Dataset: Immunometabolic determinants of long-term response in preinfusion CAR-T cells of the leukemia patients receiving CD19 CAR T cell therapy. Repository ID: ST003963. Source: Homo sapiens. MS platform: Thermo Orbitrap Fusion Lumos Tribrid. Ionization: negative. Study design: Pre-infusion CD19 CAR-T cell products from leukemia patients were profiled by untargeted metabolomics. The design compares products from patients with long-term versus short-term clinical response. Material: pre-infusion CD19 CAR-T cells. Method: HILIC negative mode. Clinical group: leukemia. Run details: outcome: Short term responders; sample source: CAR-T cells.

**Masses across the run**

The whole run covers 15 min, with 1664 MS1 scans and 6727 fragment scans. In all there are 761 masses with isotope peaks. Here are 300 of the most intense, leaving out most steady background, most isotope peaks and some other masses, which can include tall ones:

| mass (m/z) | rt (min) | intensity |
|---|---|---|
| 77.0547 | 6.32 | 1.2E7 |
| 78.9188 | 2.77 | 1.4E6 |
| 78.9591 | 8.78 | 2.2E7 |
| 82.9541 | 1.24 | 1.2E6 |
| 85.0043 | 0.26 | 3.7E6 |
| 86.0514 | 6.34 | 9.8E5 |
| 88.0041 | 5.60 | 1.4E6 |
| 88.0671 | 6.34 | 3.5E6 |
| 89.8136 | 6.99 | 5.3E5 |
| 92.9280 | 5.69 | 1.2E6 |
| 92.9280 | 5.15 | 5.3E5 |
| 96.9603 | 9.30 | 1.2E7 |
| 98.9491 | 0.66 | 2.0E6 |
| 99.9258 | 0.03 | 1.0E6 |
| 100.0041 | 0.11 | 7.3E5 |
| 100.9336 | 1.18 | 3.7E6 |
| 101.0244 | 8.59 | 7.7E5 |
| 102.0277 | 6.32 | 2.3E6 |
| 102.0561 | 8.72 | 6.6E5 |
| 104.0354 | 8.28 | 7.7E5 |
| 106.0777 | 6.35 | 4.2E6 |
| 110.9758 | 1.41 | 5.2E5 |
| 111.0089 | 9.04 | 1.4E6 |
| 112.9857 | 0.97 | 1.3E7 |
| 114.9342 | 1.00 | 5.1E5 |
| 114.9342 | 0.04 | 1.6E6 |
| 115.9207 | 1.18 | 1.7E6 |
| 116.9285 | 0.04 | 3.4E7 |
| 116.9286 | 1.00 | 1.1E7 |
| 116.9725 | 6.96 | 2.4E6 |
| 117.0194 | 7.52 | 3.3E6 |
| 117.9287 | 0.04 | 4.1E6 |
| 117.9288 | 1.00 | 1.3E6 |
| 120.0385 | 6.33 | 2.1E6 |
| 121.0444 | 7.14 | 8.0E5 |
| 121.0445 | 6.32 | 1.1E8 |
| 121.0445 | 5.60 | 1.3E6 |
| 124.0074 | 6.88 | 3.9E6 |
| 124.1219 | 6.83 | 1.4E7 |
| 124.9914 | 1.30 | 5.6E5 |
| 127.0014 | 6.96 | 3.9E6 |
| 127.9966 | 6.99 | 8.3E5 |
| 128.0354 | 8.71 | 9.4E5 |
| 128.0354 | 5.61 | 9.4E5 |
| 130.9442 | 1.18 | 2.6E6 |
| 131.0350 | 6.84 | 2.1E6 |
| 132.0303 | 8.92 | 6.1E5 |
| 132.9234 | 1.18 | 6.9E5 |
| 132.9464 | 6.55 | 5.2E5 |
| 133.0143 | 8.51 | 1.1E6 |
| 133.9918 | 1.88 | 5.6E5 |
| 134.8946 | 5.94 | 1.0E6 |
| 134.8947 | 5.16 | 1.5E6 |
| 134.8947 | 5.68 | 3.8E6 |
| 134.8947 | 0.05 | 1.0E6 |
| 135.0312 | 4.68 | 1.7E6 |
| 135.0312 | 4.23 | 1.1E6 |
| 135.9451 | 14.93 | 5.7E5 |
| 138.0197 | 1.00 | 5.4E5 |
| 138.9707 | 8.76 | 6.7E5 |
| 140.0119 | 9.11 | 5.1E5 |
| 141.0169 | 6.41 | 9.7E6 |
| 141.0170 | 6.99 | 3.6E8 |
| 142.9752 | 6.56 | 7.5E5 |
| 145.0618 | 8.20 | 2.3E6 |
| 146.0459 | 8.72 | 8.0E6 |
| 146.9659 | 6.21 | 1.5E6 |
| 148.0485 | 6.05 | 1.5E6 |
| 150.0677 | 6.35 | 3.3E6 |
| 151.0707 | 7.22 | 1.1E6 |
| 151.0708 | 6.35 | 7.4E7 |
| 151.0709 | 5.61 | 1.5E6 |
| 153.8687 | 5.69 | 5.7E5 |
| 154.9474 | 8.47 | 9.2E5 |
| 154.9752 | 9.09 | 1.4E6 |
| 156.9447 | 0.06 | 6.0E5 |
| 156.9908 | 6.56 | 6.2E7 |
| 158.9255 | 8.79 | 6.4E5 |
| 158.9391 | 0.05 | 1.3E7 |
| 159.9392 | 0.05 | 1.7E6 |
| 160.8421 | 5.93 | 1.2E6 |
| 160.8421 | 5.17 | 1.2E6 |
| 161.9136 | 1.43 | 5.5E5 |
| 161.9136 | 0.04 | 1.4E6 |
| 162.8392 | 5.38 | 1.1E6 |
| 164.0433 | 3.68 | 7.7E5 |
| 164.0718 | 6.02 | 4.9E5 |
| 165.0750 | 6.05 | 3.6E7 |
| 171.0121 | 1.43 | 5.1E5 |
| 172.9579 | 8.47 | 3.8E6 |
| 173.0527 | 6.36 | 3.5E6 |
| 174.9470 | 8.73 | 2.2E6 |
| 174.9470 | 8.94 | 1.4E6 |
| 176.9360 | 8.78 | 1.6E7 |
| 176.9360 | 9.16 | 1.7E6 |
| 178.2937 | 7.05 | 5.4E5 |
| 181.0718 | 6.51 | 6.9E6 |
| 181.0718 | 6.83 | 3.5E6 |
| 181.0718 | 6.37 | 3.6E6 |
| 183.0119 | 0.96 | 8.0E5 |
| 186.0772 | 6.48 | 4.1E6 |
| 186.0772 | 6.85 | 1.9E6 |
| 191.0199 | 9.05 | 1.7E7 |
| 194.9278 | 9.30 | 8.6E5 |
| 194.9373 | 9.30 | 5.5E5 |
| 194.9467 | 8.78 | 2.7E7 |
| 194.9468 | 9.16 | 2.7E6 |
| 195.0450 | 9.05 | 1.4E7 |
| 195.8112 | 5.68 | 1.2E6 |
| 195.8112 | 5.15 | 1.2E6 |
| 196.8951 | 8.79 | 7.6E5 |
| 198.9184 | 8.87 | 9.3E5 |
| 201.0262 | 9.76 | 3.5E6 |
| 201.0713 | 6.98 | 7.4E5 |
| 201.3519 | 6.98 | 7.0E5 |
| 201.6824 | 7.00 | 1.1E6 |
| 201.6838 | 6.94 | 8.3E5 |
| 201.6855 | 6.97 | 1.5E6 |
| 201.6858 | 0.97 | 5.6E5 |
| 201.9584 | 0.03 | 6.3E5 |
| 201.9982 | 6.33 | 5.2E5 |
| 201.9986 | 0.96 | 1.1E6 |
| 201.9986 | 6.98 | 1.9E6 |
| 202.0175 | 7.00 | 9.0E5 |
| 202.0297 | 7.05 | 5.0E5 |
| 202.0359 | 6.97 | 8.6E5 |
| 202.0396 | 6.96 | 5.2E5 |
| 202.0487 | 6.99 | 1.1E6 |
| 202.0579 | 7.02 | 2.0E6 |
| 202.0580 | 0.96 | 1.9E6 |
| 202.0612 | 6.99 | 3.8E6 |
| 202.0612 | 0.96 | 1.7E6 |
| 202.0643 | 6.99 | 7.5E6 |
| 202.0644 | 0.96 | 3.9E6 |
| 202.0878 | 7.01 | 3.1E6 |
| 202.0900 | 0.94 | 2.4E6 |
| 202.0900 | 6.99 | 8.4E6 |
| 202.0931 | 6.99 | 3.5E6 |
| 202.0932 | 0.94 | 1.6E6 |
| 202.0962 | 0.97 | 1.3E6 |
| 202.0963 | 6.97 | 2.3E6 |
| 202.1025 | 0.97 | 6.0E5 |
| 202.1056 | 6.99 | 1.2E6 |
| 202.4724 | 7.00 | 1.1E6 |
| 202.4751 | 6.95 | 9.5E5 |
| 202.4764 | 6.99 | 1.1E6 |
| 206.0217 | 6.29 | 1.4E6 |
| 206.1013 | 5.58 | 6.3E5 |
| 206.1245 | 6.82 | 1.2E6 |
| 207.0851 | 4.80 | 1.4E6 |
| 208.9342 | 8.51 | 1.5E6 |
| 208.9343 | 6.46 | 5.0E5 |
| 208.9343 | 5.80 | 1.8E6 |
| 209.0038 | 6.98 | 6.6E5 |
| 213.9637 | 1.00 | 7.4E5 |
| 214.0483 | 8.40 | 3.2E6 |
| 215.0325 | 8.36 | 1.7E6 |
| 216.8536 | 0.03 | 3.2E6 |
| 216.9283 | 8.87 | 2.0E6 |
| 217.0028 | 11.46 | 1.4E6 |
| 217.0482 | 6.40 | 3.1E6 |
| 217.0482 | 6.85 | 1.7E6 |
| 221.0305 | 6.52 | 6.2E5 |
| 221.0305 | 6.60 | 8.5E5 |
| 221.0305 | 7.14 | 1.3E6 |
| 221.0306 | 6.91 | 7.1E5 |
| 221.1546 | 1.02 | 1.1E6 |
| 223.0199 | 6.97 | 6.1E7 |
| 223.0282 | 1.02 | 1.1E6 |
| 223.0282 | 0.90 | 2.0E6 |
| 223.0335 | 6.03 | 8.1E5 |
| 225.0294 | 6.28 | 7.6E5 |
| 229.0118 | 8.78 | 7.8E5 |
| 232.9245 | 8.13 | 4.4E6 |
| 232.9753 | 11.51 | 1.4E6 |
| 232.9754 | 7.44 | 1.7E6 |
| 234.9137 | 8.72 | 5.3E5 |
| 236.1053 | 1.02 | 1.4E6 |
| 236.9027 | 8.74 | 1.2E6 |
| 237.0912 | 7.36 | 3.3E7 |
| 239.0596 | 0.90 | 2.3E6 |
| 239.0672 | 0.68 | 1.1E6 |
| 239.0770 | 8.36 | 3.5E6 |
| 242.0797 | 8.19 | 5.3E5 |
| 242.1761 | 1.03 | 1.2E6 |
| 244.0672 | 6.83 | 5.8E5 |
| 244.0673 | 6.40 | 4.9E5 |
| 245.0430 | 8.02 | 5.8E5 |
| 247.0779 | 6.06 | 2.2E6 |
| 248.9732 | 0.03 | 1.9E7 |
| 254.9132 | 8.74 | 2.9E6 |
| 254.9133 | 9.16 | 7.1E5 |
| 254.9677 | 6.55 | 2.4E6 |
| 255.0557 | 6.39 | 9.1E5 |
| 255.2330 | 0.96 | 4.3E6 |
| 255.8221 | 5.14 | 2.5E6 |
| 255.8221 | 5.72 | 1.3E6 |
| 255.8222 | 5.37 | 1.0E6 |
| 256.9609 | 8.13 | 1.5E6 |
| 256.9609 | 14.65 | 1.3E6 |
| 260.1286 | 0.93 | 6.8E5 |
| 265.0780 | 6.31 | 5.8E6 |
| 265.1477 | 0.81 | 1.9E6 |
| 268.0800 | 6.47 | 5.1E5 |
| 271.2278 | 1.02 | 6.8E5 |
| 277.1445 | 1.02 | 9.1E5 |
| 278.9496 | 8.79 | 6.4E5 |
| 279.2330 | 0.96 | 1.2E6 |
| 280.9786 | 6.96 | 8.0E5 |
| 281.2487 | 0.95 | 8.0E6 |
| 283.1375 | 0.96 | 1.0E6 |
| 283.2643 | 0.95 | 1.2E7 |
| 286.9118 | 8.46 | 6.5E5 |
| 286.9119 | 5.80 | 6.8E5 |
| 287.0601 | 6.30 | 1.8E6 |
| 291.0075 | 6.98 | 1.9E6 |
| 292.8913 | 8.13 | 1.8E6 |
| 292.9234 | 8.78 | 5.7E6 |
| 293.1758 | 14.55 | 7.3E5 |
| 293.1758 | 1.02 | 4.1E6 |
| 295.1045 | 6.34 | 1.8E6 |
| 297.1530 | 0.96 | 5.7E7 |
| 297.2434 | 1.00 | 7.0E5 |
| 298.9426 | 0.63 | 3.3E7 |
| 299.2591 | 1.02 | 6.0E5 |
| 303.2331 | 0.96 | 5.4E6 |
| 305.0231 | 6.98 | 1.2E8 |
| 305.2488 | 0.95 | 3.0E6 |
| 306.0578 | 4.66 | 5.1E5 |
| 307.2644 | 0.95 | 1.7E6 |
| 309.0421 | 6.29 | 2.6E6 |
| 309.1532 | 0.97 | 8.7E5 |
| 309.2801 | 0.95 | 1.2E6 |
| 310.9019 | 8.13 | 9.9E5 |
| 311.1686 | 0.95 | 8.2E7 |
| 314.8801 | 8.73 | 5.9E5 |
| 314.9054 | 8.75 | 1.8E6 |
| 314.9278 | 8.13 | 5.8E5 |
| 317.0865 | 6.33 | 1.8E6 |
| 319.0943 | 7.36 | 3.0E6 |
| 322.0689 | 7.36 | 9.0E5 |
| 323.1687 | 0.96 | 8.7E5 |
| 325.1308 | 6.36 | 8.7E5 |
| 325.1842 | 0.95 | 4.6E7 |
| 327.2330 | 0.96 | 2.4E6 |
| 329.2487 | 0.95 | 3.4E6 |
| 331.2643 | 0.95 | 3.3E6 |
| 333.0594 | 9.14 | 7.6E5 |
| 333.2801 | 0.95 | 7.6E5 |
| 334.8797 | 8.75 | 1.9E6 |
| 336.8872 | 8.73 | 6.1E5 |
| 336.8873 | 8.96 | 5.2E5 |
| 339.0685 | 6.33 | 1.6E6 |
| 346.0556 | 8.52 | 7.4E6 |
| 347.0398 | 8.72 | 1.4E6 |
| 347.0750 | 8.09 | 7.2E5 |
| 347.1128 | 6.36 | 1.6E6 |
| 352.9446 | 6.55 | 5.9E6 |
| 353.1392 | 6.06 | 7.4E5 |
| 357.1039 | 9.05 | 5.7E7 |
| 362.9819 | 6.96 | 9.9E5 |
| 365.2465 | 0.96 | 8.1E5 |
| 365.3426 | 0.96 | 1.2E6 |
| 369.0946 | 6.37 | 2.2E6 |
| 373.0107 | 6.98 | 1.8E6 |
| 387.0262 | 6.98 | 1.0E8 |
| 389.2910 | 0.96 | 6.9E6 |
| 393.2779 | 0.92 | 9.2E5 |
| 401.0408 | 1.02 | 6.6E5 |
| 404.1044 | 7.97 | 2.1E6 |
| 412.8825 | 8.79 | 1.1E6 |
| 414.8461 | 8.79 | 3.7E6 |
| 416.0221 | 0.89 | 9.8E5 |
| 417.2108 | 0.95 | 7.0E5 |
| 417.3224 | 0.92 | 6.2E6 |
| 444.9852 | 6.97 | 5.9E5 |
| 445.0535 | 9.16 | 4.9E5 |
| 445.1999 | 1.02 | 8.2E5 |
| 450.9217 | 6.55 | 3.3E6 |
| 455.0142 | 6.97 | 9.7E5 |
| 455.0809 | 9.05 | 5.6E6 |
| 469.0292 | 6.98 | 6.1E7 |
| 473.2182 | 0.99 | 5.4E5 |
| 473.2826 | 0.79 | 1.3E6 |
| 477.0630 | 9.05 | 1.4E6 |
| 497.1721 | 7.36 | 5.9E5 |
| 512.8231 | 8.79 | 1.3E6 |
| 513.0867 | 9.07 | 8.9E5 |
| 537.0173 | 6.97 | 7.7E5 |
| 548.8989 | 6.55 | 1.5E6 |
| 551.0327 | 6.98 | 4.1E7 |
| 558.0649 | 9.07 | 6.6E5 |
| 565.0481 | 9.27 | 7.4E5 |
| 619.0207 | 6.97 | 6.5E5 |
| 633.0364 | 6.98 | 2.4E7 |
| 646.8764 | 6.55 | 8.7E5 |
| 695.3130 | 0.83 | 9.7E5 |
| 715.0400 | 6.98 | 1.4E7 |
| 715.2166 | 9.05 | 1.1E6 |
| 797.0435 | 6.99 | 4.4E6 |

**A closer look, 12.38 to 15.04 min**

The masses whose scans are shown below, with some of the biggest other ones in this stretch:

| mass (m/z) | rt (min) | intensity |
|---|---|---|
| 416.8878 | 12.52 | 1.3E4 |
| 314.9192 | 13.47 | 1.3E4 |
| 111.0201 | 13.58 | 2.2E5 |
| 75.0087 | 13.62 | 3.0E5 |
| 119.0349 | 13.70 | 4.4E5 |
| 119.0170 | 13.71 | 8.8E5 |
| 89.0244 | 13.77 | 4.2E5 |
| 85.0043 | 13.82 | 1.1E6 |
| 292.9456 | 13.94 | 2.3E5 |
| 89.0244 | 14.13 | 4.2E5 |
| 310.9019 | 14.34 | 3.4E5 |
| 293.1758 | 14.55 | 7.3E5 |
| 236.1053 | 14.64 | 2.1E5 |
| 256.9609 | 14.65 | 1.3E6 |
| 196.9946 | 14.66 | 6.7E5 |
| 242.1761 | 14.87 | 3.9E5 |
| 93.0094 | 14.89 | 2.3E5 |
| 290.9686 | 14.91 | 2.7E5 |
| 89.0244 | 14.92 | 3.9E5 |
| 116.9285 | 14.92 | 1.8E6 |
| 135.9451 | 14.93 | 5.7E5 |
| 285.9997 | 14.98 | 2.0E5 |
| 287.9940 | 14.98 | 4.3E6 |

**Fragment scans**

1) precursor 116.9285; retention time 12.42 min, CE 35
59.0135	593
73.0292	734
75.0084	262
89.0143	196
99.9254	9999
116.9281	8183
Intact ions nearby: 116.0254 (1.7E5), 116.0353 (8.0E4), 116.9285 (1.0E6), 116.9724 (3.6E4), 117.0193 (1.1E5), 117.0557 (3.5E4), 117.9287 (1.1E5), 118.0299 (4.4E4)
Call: No annotation.

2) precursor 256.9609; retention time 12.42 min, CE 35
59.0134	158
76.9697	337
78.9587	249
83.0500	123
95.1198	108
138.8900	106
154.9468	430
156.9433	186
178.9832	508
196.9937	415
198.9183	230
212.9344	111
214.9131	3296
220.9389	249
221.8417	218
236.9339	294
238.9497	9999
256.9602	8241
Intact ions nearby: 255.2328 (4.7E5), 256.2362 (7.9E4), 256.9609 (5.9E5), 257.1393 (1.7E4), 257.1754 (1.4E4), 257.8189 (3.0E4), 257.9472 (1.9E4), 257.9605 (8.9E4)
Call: Reads as inorganic or metal-containing ion. Confidence 0.80.

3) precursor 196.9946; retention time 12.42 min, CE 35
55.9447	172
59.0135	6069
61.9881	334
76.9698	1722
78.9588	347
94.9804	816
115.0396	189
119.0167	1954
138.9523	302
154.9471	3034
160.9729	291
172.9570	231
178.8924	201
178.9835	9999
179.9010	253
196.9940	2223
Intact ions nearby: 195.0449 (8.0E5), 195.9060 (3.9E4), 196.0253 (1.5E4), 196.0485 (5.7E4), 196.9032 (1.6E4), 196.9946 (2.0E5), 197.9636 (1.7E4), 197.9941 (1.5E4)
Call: Mass differences fit H2O to 178.9835, C3H6 to 154.9471. Candidate ion formulas, none certain: C5H9O4S2- 0.83. The first would be C5H10O4S2 as [M-H]-. If C5H9O4S2-: assigned ions: 178.9835 C5H7O3S2-, 154.9471 C2H3O4S2-, 119.0167 C4H7O2S-, 94.9804 CH3O3S-, 76.9698 CHO2S-, 59.0135 C2H3O2-.

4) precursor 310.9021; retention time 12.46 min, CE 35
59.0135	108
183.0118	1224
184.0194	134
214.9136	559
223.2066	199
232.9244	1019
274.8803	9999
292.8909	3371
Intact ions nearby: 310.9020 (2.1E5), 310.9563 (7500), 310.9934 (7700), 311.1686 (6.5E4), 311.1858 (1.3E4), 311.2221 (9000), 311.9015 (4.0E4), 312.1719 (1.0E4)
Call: Mass differences fit H2O to 292.8909, 2 H2O to 274.8803.

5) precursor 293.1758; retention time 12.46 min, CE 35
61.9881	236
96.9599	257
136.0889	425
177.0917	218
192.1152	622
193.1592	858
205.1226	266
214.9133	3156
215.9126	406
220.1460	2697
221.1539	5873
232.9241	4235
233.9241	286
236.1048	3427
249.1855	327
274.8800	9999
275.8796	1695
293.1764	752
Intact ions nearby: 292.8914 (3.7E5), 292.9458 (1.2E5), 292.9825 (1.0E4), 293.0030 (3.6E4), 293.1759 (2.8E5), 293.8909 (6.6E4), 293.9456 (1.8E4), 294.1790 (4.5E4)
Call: C17H25O4-; most likely C17H26O4 as [M-H]-. No structure assigned. Some main peaks are unassigned, so the spectrum may be mixed. The spectrum may be mixed.

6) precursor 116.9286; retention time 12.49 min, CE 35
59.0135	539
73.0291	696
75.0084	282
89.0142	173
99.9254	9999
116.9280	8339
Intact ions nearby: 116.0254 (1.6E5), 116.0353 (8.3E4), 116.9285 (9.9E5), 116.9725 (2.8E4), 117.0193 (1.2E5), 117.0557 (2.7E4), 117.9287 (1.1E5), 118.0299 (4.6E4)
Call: No annotation.

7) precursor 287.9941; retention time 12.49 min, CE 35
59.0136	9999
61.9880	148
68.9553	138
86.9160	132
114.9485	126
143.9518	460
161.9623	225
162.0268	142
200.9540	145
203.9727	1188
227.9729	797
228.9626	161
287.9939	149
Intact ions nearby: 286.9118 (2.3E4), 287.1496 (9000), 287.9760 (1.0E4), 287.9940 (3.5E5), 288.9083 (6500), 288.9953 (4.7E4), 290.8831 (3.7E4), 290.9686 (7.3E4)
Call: Low-mass fragments fit 59.0136 C2H3O2-. Candidate ion formulas, none certain: C8H8N3O5P2- 0.37.

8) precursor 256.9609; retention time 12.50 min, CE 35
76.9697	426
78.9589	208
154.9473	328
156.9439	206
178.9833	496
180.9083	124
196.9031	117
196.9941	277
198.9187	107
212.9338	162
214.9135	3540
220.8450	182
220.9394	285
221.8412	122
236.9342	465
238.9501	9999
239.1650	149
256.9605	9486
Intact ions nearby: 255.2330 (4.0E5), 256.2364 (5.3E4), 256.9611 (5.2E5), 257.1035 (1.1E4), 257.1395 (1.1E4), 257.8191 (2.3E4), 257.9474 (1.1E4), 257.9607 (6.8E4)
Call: Reads as inorganic or metal-containing ion. Confidence 0.80.

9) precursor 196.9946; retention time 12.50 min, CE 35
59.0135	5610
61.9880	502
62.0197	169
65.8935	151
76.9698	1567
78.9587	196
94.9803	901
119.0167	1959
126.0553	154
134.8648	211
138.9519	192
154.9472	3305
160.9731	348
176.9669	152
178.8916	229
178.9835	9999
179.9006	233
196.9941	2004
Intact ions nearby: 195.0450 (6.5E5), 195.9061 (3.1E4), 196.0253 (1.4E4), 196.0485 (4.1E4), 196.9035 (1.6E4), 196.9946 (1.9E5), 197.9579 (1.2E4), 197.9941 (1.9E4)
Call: Mass differences fit H2O to 178.9835, C3H6 to 154.9472. Candidate ion formulas, none certain: C5H9O4S2- 0.82. The first would be C5H10O4S2 as [M-H]-. If C5H9O4S2-: assigned product ions: 178.9835 C5H7O3S2-, 154.9472 C2H3O4S2-, 119.0167 C4H7O2S-, 94.9803 CH3O3S-, 76.9698 CHO2S-, 59.0135 C2H3O2-.

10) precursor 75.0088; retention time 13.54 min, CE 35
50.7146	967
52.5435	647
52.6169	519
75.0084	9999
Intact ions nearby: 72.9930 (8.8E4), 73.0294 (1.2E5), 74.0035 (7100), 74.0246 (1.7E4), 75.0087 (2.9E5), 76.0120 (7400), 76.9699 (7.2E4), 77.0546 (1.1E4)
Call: Composition C2H3O3-; not identified further. A better scan would help confirm this.

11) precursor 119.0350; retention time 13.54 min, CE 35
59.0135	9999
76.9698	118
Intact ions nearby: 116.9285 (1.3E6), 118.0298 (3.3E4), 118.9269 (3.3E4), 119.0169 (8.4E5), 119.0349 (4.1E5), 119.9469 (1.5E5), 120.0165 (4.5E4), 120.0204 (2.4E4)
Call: Composition C4H7O4-; not identified further. Confidence 1.00. The spectrum may be mixed.
Peak assignments:
59.0135 C2H3O2- (C2H4O2 lost)

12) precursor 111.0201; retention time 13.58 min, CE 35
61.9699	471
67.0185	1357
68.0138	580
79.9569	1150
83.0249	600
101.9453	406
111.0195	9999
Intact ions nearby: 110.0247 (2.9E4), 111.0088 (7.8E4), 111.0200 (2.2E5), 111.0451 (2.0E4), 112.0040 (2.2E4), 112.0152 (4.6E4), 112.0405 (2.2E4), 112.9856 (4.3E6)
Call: C4H3N2O2-; most likely C4H4N2O2 as [M-H]-. No structure assigned.

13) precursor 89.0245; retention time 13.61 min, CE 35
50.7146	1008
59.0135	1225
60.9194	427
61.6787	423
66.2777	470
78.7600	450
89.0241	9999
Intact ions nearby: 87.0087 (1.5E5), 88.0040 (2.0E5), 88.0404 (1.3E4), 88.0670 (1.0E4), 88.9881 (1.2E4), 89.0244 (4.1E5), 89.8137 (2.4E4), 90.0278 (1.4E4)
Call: Composition C3H5O3-; not identified further. A better scan would help confirm this.

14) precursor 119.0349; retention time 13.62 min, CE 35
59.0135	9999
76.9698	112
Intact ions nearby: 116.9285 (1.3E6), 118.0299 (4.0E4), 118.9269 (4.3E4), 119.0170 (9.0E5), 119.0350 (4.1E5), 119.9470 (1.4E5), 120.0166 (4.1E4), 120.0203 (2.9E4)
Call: Composition C4H7O4-; not identified further. Confidence 1.00. The spectrum may be mixed.
Peak assignments:
59.0135 C2H3O2- (C2H4O2 lost)

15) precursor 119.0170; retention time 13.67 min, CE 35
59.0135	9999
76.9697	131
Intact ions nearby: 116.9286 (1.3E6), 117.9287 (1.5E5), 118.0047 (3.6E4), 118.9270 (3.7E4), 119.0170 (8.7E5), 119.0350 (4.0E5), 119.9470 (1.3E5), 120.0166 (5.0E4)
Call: C4H7O2S-; most likely C4H8O2S as [M-H]-. No structure assigned. Confidence 0.89.
Peak assignments:
59.0135 C2H3O2- (C2H4S lost)
Candidates for C4H8O2S [M-H]-, with the chance of each:
3-(Methylthio)propionic acid, CSCCC(=O)O: 0.16
2-sulfanylethyl acetate, CC(=O)OCCS: 0.03
something else: 0.81

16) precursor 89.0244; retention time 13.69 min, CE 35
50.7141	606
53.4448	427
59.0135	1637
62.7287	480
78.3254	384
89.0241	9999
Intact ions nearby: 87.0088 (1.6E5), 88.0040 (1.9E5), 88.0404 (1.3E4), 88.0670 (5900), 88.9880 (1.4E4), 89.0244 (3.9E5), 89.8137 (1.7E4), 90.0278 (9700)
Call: Composition C3H5O3-; not identified further. A better scan would help confirm this.

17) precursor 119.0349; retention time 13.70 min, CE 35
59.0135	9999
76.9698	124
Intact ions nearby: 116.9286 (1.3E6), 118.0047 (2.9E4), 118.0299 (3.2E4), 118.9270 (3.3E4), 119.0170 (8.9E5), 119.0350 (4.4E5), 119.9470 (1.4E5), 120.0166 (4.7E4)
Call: Composition C4H7O4-; not identified further. Confidence 1.00. The spectrum may be mixed.
Peak assignments:
59.0135 C2H3O2- (C2H4O2 lost)

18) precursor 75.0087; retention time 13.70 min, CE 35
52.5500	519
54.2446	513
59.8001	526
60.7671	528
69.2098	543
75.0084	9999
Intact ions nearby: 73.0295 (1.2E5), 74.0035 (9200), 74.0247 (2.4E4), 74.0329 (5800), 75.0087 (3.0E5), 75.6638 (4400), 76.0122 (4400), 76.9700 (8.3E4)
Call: Composition C2H3O3-; not identified further. A better scan would help confirm this.

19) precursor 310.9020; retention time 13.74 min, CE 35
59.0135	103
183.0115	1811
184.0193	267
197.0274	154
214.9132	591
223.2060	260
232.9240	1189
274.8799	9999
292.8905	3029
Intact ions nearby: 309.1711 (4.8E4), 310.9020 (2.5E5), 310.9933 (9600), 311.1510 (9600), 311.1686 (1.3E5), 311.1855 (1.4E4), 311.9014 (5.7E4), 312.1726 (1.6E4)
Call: Mass differences fit H2O to 292.8905, 2 H2O to 274.8799.

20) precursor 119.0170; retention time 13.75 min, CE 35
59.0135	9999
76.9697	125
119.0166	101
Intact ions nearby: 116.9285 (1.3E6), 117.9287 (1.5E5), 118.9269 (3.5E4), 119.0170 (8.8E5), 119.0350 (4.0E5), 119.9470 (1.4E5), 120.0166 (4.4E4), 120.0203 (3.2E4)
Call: C4H7O2S-; most likely C4H8O2S as [M-H]-. No structure assigned. Confidence 0.89.
Peak assignments:
119.0166 C4H7O2S- precursor
59.0135 C2H3O2- (C2H4S lost)
Candidates for C4H8O2S [M-H]-, with the chance of each:
3-(Methylthio)propionic acid, CSCCC(=O)O: 0.16
2-sulfanylethyl acetate, CC(=O)OCCS: 0.03
something else: 0.81

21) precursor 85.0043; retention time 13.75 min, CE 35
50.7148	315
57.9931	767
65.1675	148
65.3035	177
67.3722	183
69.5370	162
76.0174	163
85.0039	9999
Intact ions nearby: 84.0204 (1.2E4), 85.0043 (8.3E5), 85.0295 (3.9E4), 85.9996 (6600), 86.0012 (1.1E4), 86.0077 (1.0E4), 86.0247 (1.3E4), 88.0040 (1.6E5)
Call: Composition C2HN2O2-; not identified further. A better scan would help confirm this.

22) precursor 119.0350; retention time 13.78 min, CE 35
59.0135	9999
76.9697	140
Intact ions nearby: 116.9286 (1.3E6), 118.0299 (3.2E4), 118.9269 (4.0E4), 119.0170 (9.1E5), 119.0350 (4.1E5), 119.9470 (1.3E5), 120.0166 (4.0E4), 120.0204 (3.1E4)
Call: Composition C4H7O4-; not identified further. Confidence 1.00. The spectrum may be mixed.
Peak assignments:
59.0135 C2H3O2- (C2H4O2 lost)

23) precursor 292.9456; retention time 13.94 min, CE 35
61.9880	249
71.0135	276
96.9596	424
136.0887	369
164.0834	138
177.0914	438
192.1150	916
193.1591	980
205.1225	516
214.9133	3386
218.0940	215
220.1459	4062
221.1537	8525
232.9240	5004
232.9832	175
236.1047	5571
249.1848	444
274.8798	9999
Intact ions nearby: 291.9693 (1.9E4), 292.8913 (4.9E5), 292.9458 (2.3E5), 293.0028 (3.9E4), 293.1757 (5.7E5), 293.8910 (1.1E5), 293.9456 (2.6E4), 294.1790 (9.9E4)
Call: Reads as inorganic or metal-containing ion. Confidence 0.80. The spectrum may be mixed.

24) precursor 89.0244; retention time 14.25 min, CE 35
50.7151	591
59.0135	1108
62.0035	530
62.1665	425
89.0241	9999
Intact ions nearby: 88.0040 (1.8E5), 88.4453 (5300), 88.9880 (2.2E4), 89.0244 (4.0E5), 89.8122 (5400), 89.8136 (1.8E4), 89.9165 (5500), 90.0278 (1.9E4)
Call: Composition C3H5O3-; not identified further. A better scan would help confirm this.

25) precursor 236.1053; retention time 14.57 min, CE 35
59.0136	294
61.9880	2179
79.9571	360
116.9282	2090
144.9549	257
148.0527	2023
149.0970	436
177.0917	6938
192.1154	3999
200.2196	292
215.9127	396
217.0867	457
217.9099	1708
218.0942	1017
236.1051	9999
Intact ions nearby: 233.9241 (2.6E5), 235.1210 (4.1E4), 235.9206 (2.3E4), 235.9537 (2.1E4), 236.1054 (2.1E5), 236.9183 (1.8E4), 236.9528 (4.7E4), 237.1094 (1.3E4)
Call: Mass differences fit H2O to 218.0942, CO2 to 192.1154.

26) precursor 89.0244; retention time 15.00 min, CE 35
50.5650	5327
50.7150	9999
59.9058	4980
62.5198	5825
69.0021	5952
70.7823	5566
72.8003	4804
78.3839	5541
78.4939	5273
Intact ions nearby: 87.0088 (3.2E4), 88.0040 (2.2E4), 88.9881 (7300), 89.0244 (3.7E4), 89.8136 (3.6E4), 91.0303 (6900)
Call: Composition C3H5O3-; not identified further. A better scan would help confirm this. Some main peaks are unassigned, so the spectrum may be mixed.

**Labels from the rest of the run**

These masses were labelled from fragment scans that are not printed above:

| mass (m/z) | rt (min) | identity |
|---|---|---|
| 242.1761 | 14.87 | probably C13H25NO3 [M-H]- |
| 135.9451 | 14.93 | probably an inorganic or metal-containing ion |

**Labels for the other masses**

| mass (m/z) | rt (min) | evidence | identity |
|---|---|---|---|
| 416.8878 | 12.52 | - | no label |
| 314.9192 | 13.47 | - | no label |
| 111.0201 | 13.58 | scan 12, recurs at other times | probably C4H4N2O2 [M-H]- (perhaps background, or a peak's tail) |
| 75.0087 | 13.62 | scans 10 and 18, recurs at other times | probably C2H3O3- (perhaps background, or a peak's tail) |
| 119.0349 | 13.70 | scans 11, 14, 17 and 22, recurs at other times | C4H7O4- (the spectrum may be mixed) (perhaps background, or a peak's tail) |
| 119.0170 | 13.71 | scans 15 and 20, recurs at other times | probably C4H8O2S [M-H]- (perhaps background, or a peak's tail) |
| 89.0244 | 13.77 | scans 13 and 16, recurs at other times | probably C3H5O3- (perhaps background, or a peak's tail) |
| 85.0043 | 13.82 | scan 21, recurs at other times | probably C2HN2O2- (perhaps background, or a peak's tail) |
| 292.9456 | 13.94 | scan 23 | probably an inorganic or metal-containing ion |
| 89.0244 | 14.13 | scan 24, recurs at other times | probably C3H5O3- (perhaps background, or a peak's tail) |
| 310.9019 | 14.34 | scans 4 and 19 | no label |
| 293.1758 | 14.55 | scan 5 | probably C17H26O4 [M-H]- (the spectrum may be mixed) |
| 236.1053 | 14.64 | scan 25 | no label |
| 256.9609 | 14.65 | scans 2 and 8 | probably an inorganic or metal-containing ion |
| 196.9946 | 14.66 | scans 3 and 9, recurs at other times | no label (perhaps background, or a peak's tail) |
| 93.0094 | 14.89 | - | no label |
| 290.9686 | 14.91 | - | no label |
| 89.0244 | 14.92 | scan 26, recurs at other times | probably C3H5O3- (the spectrum may be mixed) (perhaps background, or a peak's tail) |
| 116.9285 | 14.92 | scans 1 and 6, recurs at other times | no label (perhaps background, or a peak's tail) |
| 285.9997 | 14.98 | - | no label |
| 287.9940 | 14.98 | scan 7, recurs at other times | no label (perhaps background, or a peak's tail) |